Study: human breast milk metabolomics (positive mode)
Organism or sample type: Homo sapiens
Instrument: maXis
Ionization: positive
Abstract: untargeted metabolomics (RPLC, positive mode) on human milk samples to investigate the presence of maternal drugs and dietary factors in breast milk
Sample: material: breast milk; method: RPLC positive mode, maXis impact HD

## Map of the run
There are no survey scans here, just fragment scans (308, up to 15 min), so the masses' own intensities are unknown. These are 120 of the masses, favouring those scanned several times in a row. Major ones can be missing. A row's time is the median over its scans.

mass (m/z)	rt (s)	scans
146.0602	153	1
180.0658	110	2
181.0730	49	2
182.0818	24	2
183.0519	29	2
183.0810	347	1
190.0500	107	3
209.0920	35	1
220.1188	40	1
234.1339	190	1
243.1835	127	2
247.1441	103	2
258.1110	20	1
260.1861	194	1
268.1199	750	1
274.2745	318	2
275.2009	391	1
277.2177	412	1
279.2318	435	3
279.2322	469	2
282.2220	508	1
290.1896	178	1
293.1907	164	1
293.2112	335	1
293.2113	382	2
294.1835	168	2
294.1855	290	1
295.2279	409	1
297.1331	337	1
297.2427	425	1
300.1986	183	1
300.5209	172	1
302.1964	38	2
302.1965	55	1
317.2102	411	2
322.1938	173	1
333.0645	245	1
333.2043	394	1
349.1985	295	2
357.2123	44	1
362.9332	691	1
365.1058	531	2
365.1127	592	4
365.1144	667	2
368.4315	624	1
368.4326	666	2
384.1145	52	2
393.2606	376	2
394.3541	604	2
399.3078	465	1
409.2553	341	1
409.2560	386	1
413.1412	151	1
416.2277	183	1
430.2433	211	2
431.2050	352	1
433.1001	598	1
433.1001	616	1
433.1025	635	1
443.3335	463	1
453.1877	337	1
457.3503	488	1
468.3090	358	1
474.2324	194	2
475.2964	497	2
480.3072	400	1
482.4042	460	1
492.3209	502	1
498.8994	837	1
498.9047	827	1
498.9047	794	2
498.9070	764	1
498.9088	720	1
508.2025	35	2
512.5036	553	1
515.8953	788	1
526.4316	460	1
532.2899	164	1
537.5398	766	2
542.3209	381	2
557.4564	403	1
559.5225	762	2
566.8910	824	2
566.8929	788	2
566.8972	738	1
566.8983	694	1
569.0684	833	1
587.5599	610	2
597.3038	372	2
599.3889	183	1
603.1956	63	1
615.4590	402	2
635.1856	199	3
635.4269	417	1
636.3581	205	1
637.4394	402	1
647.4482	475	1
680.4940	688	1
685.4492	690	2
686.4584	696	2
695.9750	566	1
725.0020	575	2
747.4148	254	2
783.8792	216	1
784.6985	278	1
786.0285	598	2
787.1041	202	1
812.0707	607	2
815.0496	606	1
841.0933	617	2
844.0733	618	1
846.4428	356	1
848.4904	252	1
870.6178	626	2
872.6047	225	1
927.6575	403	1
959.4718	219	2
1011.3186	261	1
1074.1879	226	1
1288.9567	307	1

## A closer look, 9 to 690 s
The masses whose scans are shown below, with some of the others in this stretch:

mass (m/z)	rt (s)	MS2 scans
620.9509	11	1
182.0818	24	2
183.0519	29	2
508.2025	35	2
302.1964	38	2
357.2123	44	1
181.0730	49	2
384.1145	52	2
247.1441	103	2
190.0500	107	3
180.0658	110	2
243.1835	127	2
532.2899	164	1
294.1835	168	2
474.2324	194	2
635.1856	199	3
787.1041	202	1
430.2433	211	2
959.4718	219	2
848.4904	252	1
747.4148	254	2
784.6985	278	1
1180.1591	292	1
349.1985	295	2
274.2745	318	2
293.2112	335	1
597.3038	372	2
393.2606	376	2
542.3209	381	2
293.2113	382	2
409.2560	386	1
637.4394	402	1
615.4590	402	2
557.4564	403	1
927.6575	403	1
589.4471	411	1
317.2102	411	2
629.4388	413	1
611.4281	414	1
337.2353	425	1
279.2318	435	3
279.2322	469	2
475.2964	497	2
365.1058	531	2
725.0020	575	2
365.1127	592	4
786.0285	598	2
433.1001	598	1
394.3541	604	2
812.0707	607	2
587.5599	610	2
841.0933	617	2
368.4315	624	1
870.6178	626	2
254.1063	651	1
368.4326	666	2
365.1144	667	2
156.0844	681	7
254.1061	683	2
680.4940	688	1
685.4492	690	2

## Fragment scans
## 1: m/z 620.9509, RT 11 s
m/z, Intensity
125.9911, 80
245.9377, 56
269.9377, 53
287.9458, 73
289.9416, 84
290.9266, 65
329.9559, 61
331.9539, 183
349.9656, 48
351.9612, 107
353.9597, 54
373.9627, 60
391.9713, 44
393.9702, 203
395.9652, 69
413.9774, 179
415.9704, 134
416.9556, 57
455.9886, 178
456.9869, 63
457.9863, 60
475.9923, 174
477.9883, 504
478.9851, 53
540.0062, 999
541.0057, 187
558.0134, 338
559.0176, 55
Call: Reads as inorganic or metal-containing ion.

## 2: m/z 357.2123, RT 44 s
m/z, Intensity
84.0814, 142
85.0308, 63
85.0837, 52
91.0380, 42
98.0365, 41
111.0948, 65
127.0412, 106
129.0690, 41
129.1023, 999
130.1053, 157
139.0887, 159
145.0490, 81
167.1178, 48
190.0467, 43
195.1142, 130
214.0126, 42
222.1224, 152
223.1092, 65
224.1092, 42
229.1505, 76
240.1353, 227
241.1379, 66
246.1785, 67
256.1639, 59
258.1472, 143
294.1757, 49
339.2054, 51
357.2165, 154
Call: Composition C16H29N4O5+; not identified further. This scan alone may not settle the call.
Ranked candidates:
  Glu-Lys-Val, CC(C)C(NC(=O)C(CCCCN)NC(=O)C(N)CCC(=O)O)C(=O)O as [M+H-H2O]+ 14%
  CC(C)C(NC(=O)C(CCCCN)NC(=O)C1CCC(=O)N1)C(=O)O as [M+H]+ (in silico) 9%
  something else 77%
Peaks:
  357.2165 C16H29N4O5+ (precursor)
  339.2054 C16H27N4O4+ (loss of H2O)
  258.1472 C11H20N3O4+ (loss of C5H9NO)
  256.1639 C12H22N3O3+
  240.1353 C11H18N3O3+
  224.1092 C15H14NO+
  223.1092 C11H15N2O3+
  222.1224 C11H16N3O2+
  195.1142 C10H15N2O2+
  190.0467 C5H8N3O5+
  167.1178 C9H15N2O+
  145.0490 C6H9O4+
  129.1023 C6H13N2O+
  129.0690 C10H9+
  84.0814 C5H10N+

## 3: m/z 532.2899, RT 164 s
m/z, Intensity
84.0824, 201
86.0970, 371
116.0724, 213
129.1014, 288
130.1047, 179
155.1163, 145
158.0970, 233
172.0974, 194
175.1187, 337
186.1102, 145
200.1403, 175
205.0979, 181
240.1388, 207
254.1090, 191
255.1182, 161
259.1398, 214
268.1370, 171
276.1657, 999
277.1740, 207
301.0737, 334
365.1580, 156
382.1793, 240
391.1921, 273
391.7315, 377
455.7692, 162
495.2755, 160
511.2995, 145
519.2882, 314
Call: Low-mass fragments fit 158.0970 C11H12N+, 116.0724 C5H10NO2+, 86.0970 C5H12N+, 84.0824 C5H10N+.

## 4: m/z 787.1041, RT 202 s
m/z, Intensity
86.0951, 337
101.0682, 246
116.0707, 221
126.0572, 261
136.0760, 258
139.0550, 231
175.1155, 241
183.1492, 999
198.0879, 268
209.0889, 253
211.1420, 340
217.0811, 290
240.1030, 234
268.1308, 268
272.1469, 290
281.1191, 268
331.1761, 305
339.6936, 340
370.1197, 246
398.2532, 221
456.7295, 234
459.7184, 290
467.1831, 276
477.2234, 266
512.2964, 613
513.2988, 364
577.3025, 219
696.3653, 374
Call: Low-mass fragments fit 116.0707 C5H10NO2+, 86.0951 C5H12N+.

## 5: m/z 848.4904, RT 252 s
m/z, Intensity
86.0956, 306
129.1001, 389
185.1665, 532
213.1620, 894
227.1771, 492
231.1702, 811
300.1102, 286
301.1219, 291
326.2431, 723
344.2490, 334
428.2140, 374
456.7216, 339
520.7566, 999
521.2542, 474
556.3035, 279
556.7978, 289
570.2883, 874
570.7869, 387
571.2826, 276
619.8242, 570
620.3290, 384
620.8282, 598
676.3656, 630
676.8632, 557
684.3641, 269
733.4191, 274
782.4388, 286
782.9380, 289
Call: Low-mass fragments fit 86.0956 C5H12N+.

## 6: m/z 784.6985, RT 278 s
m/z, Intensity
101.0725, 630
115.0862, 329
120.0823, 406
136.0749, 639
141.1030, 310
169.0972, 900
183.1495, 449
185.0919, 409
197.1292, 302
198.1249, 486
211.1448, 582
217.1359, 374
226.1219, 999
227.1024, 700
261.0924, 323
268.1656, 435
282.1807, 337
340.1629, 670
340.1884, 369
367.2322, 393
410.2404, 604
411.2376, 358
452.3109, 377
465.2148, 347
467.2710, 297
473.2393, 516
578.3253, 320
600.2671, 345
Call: Low-mass fragments fit 115.0862 C5H11N2O+, 101.0725 C4H9N2O+.

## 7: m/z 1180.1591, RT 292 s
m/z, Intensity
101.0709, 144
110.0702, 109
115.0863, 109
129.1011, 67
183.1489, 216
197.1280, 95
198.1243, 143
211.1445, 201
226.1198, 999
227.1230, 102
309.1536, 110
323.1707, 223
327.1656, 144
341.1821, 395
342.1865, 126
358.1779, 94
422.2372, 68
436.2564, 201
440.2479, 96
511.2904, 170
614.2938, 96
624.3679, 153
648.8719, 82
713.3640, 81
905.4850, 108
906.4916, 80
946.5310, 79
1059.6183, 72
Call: Low-mass fragments fit 115.0863 C5H11N2O+, 101.0709 C4H9N2O+.

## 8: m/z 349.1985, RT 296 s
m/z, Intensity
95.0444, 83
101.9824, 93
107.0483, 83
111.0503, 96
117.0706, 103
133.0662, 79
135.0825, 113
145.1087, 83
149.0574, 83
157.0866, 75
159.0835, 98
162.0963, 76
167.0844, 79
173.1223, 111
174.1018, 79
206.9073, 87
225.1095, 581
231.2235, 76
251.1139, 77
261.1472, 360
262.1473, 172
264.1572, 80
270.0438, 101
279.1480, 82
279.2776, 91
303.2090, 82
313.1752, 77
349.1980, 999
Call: Neutral losses: 2 H2O to 313.1752. Low-mass fragments fit 117.0706 C9H9+.

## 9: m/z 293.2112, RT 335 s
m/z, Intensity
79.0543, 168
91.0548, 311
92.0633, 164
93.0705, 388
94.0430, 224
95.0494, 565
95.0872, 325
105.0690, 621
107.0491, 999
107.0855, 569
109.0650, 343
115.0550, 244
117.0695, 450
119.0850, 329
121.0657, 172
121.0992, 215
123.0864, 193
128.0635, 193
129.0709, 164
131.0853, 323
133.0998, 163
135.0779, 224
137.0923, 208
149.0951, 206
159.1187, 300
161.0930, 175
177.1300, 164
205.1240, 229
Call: Composition C18H29O3+; not identified further. This scan alone may not settle the call.
Peaks:
  205.1240 C13H17O2+ (loss of C5H12O)
  159.1187 C12H15+
  149.0951 C10H13O+
  133.0998 C10H13+
  131.0853 C10H11+
  129.0709 C10H9+
  121.0657 C8H9O+
  119.0850 C9H11+
  117.0695 C9H9+
  115.0550 C9H7+
  109.0650 C7H9O+
  107.0855 C8H11+
  107.0491 C7H7O+
  105.0690 C8H9+
  95.0872 C7H11+
  95.0494 C6H7O+
  93.0705 C7H9+
  91.0548 C7H7+
  79.0543 C6H7+

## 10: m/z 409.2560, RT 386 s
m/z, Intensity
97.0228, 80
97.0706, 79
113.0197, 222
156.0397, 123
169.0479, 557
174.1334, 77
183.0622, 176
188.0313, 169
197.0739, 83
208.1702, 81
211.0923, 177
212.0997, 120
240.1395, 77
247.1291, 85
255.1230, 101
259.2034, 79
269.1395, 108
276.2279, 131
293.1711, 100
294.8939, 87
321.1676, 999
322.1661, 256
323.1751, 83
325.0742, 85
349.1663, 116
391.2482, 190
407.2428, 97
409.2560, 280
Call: Neutral losses: H2O to 391.2482.

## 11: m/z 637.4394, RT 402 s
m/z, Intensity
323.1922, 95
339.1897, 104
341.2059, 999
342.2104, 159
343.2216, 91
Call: Best ion formula, uncertain: C35H61N2O8+.
Peaks:
  343.2216 C17H31N2O5+
  341.2059 C17H29N2O5+

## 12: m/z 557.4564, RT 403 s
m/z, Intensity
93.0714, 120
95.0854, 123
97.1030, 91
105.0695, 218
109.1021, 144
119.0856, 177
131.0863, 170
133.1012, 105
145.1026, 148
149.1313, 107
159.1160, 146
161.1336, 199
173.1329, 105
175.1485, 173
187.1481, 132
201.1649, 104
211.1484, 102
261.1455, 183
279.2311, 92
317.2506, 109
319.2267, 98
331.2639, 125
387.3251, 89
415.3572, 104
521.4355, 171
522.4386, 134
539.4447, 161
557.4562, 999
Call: Best ion formula, uncertain: C36H61O4+.
Peaks:
  557.4562 C36H61O4+ (precursor)
  539.4447 C36H59O3+ (loss of H2O)
  521.4355 C36H57O2+ (loss of 2 H2O)
  415.3572 C28H47O2+
  387.3251 C26H43O2+
  331.2639 C22H35O2+
  319.2267 C20H31O3+
  317.2506 C21H33O2+
  279.2311 C18H31O2+
  211.1484 C16H19+
  201.1649 C15H21+
  187.1481 C14H19+
  175.1485 C13H19+
  173.1329 C13H17+
  161.1336 C12H17+
  159.1160 C12H15+
  149.1313 C11H17+
  145.1026 C11H13+
  133.1012 C10H13+
  131.0863 C10H11+
  119.0856 C9H11+
  109.1021 C8H13+
  105.0695 C8H9+
  97.1030 C7H13+
  95.0854 C7H11+
  93.0714 C7H9+

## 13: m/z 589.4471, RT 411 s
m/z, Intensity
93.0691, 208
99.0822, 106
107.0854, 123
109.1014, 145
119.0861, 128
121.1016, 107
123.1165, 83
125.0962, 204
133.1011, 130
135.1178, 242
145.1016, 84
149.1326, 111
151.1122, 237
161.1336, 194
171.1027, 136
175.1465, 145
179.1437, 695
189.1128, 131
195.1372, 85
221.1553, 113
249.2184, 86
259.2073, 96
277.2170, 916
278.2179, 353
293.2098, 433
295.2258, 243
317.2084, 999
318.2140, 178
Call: Composition C36H61O6+; not identified further.
Peaks:
  295.2258 C18H31O3+
  293.2098 C18H29O3+
  277.2170 C18H29O2+
  259.2073 C18H27O+
  221.1553 C14H21O2+
  195.1372 C12H19O2+
  189.1128 C9H17O4+
  179.1437 C12H19O+
  171.1027 C9H15O3+
  161.1336 C12H17+
  151.1122 C10H15O+
  149.1326 C11H17+
  145.1016 C11H13+
  135.1178 C10H15+
  133.1011 C10H13+
  125.0962 C8H13O+
  123.1165 C9H15+
  121.1016 C9H13+
  119.0861 C9H11+
  109.1014 C8H13+
  107.0854 C8H11+
  99.0822 C6H11O+
  93.0691 C7H9+

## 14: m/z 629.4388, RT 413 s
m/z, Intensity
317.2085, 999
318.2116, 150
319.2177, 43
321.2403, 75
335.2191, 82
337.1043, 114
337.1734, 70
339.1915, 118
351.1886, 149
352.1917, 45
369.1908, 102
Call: Best ion formula, uncertain: C36H62NaO7+. This ion alone may not settle the call.
Peaks:
  339.1915 C20H28NaO3+
  317.2085 C18H30NaO3+

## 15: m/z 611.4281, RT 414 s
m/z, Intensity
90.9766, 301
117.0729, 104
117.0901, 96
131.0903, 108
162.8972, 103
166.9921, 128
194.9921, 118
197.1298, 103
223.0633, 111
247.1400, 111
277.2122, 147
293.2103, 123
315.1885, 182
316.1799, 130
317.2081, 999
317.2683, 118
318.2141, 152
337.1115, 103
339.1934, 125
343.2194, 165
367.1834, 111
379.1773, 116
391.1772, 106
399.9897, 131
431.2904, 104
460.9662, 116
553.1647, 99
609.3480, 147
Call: Composition C36H60NaO6+; not identified further. This ion alone may not settle the call.

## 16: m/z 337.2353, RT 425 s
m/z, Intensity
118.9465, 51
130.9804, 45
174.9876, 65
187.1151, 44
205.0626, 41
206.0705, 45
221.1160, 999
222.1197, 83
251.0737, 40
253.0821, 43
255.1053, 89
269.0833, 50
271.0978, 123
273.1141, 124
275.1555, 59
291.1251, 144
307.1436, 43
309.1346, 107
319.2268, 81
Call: Formula candidates: C20H33O4+ 0.08.

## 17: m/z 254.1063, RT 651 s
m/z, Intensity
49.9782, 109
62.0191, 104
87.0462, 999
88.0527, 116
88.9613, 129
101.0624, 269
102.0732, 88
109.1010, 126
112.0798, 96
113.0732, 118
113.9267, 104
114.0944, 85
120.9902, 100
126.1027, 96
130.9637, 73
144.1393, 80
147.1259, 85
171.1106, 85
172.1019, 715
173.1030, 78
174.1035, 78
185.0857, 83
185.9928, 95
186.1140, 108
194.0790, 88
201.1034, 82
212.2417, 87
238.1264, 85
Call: Not annotated.

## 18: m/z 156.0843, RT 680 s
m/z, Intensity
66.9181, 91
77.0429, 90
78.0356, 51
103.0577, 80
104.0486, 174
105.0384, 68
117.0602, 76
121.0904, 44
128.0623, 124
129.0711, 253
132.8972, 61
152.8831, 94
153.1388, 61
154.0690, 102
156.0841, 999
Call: Best ion formula, uncertain: C8H14NS+. This scan alone may not settle the call.

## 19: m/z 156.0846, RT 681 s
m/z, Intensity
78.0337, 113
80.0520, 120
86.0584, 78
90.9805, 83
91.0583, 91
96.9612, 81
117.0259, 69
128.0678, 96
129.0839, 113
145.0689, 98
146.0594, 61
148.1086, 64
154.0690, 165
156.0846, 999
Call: Best ion formula, uncertain: C8H14NS+. This scan alone may not settle the call.

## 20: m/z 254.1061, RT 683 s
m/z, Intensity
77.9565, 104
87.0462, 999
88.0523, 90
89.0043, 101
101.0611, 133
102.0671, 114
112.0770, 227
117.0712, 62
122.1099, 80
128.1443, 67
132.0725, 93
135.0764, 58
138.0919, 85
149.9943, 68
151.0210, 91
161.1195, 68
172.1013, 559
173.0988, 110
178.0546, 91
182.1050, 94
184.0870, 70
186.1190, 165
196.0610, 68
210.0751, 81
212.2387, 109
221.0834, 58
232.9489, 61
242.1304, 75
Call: Low-mass fragments fit 128.1443 C8H18N+, 101.0611 C5H9O2+.

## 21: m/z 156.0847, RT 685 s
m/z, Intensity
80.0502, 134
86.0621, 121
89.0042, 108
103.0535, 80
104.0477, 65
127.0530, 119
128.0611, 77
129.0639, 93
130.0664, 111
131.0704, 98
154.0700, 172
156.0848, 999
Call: Best ion formula, uncertain: C8H14NS+. This scan alone may not settle the call.

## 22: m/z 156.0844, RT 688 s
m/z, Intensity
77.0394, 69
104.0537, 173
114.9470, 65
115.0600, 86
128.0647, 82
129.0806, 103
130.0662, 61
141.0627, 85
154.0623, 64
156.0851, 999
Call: Best ion formula, uncertain: C8H14NS+. This scan alone may not settle the call.

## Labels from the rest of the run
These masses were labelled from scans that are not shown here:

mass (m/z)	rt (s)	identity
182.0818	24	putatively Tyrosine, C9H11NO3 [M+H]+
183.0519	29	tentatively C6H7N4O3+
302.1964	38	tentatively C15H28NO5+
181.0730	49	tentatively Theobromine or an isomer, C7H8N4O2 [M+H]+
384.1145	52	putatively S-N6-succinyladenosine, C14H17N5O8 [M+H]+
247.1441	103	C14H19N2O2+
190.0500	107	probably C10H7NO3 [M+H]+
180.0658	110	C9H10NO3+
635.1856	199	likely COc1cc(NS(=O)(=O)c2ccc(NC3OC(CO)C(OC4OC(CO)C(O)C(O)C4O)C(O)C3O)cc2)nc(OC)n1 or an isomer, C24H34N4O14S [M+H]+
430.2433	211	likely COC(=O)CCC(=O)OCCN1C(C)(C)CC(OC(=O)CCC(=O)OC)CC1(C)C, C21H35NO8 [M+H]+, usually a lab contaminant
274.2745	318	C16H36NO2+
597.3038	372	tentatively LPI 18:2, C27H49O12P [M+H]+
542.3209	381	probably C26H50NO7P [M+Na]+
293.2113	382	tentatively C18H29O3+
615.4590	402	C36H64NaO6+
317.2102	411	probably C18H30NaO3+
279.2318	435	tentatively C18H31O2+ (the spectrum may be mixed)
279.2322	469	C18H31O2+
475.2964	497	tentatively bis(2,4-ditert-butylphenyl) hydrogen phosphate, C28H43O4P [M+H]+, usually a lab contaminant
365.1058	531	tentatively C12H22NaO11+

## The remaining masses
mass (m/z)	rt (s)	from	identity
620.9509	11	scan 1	probably an inorganic or metal-containing ion
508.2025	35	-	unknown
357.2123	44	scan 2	probably C16H29N4O5+
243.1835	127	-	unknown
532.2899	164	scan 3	unknown
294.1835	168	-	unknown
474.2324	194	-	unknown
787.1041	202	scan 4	unknown
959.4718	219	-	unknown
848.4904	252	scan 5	unknown
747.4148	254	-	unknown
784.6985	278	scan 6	unknown
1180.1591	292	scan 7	unknown
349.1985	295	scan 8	unknown
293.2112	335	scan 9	probably C18H29O3+
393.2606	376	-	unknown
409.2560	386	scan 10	unknown
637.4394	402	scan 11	tentatively C35H61N2O8+
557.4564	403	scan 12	tentatively C36H61O4+
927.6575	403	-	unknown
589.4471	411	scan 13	C36H61O6+
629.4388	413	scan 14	tentatively C36H62NaO7+
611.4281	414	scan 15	probably C36H60NaO6+
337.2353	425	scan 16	unknown
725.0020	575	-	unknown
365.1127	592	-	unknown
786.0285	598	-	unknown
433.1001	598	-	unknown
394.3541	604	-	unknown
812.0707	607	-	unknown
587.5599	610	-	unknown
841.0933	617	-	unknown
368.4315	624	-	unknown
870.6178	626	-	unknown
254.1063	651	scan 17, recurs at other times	unknown (perhaps background, or a peak's tail)
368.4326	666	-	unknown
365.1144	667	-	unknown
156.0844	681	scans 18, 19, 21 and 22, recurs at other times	tentatively C8H14NS+ (perhaps background, or a peak's tail)
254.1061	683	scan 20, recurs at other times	unknown (perhaps background, or a peak's tail)
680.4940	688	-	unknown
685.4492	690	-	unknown